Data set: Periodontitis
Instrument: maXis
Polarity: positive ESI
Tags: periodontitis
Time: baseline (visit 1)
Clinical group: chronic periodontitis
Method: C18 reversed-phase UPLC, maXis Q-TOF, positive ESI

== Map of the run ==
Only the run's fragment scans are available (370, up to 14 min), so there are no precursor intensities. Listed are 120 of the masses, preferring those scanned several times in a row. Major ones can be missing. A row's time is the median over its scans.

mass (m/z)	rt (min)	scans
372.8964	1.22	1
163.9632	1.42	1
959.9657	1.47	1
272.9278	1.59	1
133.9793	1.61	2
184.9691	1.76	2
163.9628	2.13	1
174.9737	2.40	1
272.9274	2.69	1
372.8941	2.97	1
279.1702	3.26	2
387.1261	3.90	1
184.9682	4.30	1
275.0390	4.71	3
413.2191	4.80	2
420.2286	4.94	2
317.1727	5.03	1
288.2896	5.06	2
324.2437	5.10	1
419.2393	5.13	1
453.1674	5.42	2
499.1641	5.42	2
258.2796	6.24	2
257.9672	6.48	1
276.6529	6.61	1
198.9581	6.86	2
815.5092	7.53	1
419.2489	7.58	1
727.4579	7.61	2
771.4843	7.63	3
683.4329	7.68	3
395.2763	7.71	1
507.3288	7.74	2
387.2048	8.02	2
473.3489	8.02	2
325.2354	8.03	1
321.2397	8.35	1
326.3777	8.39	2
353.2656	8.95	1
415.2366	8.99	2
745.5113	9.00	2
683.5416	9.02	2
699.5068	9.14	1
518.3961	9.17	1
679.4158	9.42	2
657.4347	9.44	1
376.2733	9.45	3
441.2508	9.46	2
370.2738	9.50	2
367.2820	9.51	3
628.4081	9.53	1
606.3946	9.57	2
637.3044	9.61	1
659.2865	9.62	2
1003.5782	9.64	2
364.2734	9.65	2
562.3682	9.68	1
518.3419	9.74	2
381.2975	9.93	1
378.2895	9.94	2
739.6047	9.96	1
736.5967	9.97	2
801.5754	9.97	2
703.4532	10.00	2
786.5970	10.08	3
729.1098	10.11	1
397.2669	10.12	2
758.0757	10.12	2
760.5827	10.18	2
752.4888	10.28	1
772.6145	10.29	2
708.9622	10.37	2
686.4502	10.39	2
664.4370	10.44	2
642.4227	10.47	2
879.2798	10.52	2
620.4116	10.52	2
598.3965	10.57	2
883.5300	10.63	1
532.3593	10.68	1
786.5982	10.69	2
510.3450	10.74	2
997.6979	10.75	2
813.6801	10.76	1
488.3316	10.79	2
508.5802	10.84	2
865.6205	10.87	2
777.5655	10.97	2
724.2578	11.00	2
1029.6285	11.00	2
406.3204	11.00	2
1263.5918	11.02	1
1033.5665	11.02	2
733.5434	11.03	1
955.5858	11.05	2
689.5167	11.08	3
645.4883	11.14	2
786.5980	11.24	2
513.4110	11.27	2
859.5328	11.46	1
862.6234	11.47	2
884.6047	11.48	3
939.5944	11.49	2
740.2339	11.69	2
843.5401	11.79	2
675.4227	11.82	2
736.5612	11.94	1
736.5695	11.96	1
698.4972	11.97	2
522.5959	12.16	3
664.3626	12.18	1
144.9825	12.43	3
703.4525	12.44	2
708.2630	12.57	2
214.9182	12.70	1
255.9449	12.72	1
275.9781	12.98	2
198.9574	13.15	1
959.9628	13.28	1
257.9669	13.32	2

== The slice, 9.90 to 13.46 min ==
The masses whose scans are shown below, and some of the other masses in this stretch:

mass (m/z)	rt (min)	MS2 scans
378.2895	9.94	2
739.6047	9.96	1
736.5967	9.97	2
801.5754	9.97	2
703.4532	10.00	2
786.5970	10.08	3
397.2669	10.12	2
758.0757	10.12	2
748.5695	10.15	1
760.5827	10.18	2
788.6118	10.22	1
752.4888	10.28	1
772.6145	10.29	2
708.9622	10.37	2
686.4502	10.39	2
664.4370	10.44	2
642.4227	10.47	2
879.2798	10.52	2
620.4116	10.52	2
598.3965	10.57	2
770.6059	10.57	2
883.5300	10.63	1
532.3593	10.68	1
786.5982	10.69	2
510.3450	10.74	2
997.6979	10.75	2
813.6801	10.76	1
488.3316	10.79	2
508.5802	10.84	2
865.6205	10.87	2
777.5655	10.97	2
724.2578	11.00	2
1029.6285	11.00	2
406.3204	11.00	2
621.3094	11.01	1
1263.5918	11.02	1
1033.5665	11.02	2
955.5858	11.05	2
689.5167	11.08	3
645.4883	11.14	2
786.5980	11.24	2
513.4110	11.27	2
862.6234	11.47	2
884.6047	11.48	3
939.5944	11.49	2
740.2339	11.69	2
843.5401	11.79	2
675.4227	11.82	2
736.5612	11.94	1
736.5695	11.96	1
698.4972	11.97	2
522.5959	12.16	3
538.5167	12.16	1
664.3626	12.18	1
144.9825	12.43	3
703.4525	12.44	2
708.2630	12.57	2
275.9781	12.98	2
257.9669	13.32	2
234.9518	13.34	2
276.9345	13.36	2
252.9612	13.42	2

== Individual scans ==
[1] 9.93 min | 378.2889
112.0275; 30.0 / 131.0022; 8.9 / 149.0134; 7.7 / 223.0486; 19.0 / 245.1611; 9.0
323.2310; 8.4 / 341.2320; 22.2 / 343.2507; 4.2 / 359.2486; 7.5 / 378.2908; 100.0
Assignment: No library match. No formula scored well. Mass differences fit H2O + NH3 to 343.2507.

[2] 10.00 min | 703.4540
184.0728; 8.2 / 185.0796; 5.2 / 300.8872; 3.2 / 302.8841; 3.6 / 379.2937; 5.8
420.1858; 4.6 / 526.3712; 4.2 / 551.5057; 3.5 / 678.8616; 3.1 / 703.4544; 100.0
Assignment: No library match. No formula scored well.

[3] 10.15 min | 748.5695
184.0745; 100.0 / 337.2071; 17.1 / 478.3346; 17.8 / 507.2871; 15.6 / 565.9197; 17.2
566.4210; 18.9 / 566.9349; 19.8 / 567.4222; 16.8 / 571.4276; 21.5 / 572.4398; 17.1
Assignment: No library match. Ranked ion formulas (unconfirmed): C44H78NO8+, score 0.17.

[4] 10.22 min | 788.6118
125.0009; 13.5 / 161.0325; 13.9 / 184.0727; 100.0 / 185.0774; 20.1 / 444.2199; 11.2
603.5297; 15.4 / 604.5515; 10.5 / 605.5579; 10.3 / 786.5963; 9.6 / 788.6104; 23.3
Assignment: C44H87NO8P+; most likely C44H86NO8P as [M+H]+. No structure assigned. Class: Glycerophospholipids.
Annotated peaks:
- 125.0009 C2H6O4P+
- 184.0727 C5H15NO4P+
- 603.5297 C39H71O4+
- 788.6104 precursor

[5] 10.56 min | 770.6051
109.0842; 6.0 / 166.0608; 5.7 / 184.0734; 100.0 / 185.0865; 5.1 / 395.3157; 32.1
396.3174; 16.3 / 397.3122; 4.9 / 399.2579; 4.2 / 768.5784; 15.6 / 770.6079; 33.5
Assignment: Level 3: PC O-36:3 | C44H84NO7P | [M+H]+.
Annotated peaks:
- 184.0734 C5H15NO4P+
- 395.3157 C24H43O4+
- 770.6079 precursor

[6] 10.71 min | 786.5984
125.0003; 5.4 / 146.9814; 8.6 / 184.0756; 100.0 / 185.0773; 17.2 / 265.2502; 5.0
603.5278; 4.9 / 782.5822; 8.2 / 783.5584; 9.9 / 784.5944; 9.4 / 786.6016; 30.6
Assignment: Ion formula C44H85NO8P+; adduct and structure open. Class: Glycerophospholipids.
Annotated peaks:
- 125.0003 C2H6O4P+
- 265.2502 C18H33O+

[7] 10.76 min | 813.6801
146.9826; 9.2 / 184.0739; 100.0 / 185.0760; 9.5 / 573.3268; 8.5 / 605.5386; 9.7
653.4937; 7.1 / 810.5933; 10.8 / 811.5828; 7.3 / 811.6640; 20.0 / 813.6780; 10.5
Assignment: Probably SM 42:2;O2, C47H93N2O6P, as [M+H]+.
Annotated peaks:
- 184.0739 C5H15NO4P+
- 813.6780 precursor

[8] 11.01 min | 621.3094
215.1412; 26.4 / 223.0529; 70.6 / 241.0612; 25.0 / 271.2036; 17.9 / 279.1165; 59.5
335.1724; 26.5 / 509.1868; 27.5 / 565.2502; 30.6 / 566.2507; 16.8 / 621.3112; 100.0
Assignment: C33H51O7P2+; most likely C33H50O7P2 as [M+H]+. No structure assigned.
Annotated peaks:
- 215.1412 C15H19O+
- 241.0612 C11H14O4P+
- 271.2036 C19H27O+
- 509.1868 C25H35O7P2+
- 565.2502 C29H43O7P2+ (C4H8 lost)
- 621.3112 precursor
Candidates for C33H50O7P2 [M+H]+, with the chance of each:
- CC(C)(C)c1ccc(OP2OCC3(CO2)COP(=O)(Oc2ccc(C(C)(C)C)cc2C(C)(C)C)OC3)c(C(C)(C)C)c1: 0.11
- not listed: 0.89

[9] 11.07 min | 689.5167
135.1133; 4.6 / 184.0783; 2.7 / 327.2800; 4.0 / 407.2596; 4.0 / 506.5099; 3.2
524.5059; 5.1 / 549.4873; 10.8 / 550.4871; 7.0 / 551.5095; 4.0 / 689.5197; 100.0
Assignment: C38H74O8P+; most likely C38H73O8P as [M+H]+. No structure assigned. A better scan would help confirm this.
Annotated peaks:
- 407.2596 C20H40O6P+
- 549.4873 C35H65O4+
- 551.5095 C35H67O4+
- 689.5197 precursor
Candidates for C38H73O8P [M+H]+, with the chance of each:
- CCCCCCC=CCCCCCCCC(=O)OC(COC(=O)CCCCCCCCCCCCCCC)COP(=O)(O)OCCC: 0.31
- not listed: 0.69

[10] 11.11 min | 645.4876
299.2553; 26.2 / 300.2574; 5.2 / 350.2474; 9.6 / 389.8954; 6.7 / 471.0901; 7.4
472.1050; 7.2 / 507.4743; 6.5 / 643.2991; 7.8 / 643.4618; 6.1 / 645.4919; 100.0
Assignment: Ion formula probably C36H70O7P+.

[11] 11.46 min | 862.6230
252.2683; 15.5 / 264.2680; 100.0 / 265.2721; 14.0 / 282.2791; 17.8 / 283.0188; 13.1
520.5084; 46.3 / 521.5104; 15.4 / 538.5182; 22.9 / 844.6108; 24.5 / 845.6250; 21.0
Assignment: Tentative: Hex2Cer 18:1;O2/16:0 (C46H87NO13, [M+H]+). Double-bond positions are not determined. Class: dihexosylceramide.
Annotated peaks:
- 252.2683 C17H34N+
- 264.2680 C18H34N+
- 282.2791 C18H36NO+
- 520.5084 C34H66NO2+
- 538.5182 C34H68NO3+

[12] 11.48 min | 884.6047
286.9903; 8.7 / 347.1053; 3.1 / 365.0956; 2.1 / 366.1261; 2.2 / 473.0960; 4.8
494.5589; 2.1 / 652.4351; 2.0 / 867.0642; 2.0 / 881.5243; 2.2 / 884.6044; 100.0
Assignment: Elutes with scan 11, and the two masses fit one molecule, C46H87NO13, as [M+H]+ there and [M+Na]+ here. So this ion is probably C46H87NNaO13+.

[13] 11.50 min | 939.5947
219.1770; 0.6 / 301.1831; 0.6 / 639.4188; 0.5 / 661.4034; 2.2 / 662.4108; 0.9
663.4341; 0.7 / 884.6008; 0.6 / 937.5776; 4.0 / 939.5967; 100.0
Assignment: Ion formula probably C56H84NaO10+. A better scan would help confirm this.
Annotated peaks:
- 219.1770 C15H23O+
- 301.1831 C19H25O3+
- 939.5967 precursor

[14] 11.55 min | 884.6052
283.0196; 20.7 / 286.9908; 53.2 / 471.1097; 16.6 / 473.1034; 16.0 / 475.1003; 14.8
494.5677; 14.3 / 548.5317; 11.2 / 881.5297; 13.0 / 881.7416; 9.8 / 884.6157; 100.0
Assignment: Appears at about the same time as scan 11, and together they fit one molecule, C46H87NO13, as [M+H]+ there and [M+Na]+ here. So this ion is probably C46H87NNaO13+.
Annotated peaks:
- 494.5677 C34H72N+
- 884.6157 precursor

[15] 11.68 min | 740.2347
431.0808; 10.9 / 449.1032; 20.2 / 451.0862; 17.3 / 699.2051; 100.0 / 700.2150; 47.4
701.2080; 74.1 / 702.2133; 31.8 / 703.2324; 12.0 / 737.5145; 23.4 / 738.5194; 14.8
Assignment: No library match. Ranked ion formulas (unconfirmed): C40H38NO13+, score 0.10.

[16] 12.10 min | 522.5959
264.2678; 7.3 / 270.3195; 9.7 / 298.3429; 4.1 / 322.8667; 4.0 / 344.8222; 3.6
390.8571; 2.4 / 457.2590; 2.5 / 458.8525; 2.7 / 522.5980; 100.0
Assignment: Ion formula probably C36H76N+.

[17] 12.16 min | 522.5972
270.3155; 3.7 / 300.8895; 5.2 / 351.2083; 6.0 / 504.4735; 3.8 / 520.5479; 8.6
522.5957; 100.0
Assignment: Ion formula probably C36H76N+.

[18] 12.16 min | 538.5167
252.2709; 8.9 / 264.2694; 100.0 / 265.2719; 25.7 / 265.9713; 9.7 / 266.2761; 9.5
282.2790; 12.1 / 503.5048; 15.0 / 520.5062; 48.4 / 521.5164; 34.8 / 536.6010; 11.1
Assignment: ceramide; Cer 18:1;O2/16:0; C34H67NO3; [M+H]+.
Annotated peaks:
- 252.2709 C17H34N+
- 264.2694 C18H34N+
- 282.2790 C18H36NO+
- 520.5062 C34H66NO2+ (H2O lost)

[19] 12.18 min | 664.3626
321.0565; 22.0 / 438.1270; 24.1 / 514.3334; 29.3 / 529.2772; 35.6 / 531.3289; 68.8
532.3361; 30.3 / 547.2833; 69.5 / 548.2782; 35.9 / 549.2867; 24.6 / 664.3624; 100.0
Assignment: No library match. No formula scored well.

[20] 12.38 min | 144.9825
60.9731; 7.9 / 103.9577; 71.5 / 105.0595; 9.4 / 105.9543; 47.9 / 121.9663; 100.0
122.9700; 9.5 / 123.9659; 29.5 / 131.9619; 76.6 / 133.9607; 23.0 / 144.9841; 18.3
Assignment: Reads as inorganic or metal-containing ion.

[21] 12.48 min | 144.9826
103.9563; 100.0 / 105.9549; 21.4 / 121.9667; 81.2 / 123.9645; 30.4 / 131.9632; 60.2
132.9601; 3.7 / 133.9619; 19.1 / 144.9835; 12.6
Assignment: Reads as inorganic or metal-containing ion.

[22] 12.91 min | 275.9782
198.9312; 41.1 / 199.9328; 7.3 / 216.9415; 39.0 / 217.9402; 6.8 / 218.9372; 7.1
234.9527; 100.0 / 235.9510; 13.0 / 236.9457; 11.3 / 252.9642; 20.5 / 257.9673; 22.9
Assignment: Reads as inorganic or metal-containing ion.

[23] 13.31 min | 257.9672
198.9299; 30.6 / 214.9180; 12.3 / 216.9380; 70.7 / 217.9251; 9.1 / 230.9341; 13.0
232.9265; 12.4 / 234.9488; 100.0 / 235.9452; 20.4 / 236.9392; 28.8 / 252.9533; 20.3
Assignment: Reads as inorganic or metal-containing ion. A better scan would help confirm this.

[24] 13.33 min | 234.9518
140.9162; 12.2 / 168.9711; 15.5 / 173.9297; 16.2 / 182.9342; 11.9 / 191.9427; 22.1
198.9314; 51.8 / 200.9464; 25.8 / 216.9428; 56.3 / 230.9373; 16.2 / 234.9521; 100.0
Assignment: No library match. No formula scored well. Mass differences fit H2O to 216.9428, 2 H2O to 198.9314.

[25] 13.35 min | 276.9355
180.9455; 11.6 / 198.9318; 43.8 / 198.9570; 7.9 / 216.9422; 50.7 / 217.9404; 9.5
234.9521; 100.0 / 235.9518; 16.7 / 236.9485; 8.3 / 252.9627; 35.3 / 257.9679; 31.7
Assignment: Reads as inorganic or metal-containing ion.

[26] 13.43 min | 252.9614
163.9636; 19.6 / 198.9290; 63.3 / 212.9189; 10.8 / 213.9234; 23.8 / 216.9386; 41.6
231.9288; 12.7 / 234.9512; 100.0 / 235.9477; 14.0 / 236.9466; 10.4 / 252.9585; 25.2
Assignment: Reads as inorganic or metal-containing ion. A better scan would help confirm this.

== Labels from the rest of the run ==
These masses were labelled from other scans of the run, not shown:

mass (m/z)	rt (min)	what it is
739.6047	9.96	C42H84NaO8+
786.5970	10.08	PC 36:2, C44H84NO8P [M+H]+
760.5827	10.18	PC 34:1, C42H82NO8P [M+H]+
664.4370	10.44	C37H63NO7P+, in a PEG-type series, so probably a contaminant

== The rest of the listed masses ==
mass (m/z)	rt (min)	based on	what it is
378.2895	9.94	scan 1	unknown
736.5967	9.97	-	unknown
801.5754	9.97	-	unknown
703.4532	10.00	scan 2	unknown
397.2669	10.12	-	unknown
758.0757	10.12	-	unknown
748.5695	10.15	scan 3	unknown
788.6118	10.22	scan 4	probably C44H86NO8P [M+H]+
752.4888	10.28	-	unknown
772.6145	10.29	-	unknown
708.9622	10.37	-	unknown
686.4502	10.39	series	likely a PEG-type polymer or detergent, in a series with steps of C2H4O
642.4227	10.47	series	likely a PEG-type polymer or detergent, in a series with steps of C2H4O
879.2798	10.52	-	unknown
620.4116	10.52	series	likely a PEG-type polymer or detergent, in a series with steps of C2H4O
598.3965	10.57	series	likely a PEG-type polymer or detergent, in a series with steps of C2H4O
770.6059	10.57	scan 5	PC O-36:3, C44H84NO7P [M+H]+
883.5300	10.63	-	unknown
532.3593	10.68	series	likely a PEG-type polymer or detergent, in a series with steps of C2H4O
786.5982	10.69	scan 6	C44H85NO8P+
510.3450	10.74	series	likely a PEG-type polymer or detergent, in a series with steps of C2H4O
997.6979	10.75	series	likely a PEG-type polymer or detergent, in a series with steps of C2H4O
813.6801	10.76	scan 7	likely SM 42:2;O2, C47H93N2O6P [M+H]+
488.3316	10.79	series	likely a PEG-type polymer or detergent, in a series with steps of C2H4O
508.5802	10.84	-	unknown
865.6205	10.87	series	likely a PEG-type polymer or detergent, in a series with steps of C2H4O
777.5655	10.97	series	likely a PEG-type polymer or detergent, in a series with steps of C2H4O
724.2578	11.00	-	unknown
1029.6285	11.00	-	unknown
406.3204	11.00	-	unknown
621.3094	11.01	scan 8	probably C33H50O7P2 [M+H]+
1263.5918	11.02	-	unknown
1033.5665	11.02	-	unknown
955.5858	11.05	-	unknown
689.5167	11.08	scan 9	probably C38H73O8P [M+H]+, in a PEG-type series, so probably a contaminant
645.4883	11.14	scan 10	tentatively C36H70O7P+, in a PEG-type series, so probably a contaminant
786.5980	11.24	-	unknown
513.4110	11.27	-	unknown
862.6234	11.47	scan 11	tentatively Hex2Cer 18:1;O2/16:0 or an isomer, C46H87NO13 [M+H]+
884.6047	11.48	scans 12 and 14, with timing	probably [M+Na]+ of the molecule that gives 862.6234 (tentatively Hex2Cer 18:1;O2/16:0 or an isomer)
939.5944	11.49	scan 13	tentatively C56H84NaO10+
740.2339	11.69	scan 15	unknown
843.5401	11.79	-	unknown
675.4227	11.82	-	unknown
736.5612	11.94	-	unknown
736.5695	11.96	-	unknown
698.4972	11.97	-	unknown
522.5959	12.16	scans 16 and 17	tentatively C36H76N+
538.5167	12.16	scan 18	Cer 18:1;O2/16:0, C34H67NO3 [M+H]+
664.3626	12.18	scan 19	unknown
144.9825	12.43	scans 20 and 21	probably an inorganic or metal-containing ion
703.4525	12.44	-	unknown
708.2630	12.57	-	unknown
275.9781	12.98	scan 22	probably an inorganic or metal-containing ion
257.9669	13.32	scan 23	probably an inorganic or metal-containing ion
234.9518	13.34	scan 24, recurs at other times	unknown (perhaps background, or a peak's tail)
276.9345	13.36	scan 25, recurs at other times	probably an inorganic or metal-containing ion (perhaps background, or a peak's tail)
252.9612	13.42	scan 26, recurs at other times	probably an inorganic or metal-containing ion (perhaps background, or a peak's tail)

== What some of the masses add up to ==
- At 11.47 min, 2 masses probably come from one molecule, tentatively Hex2Cer 18:1;O2/16:0 or an isomer (C46H87NO13): 862.6234 [M+H]+ and 884.6047 [M+Na]+.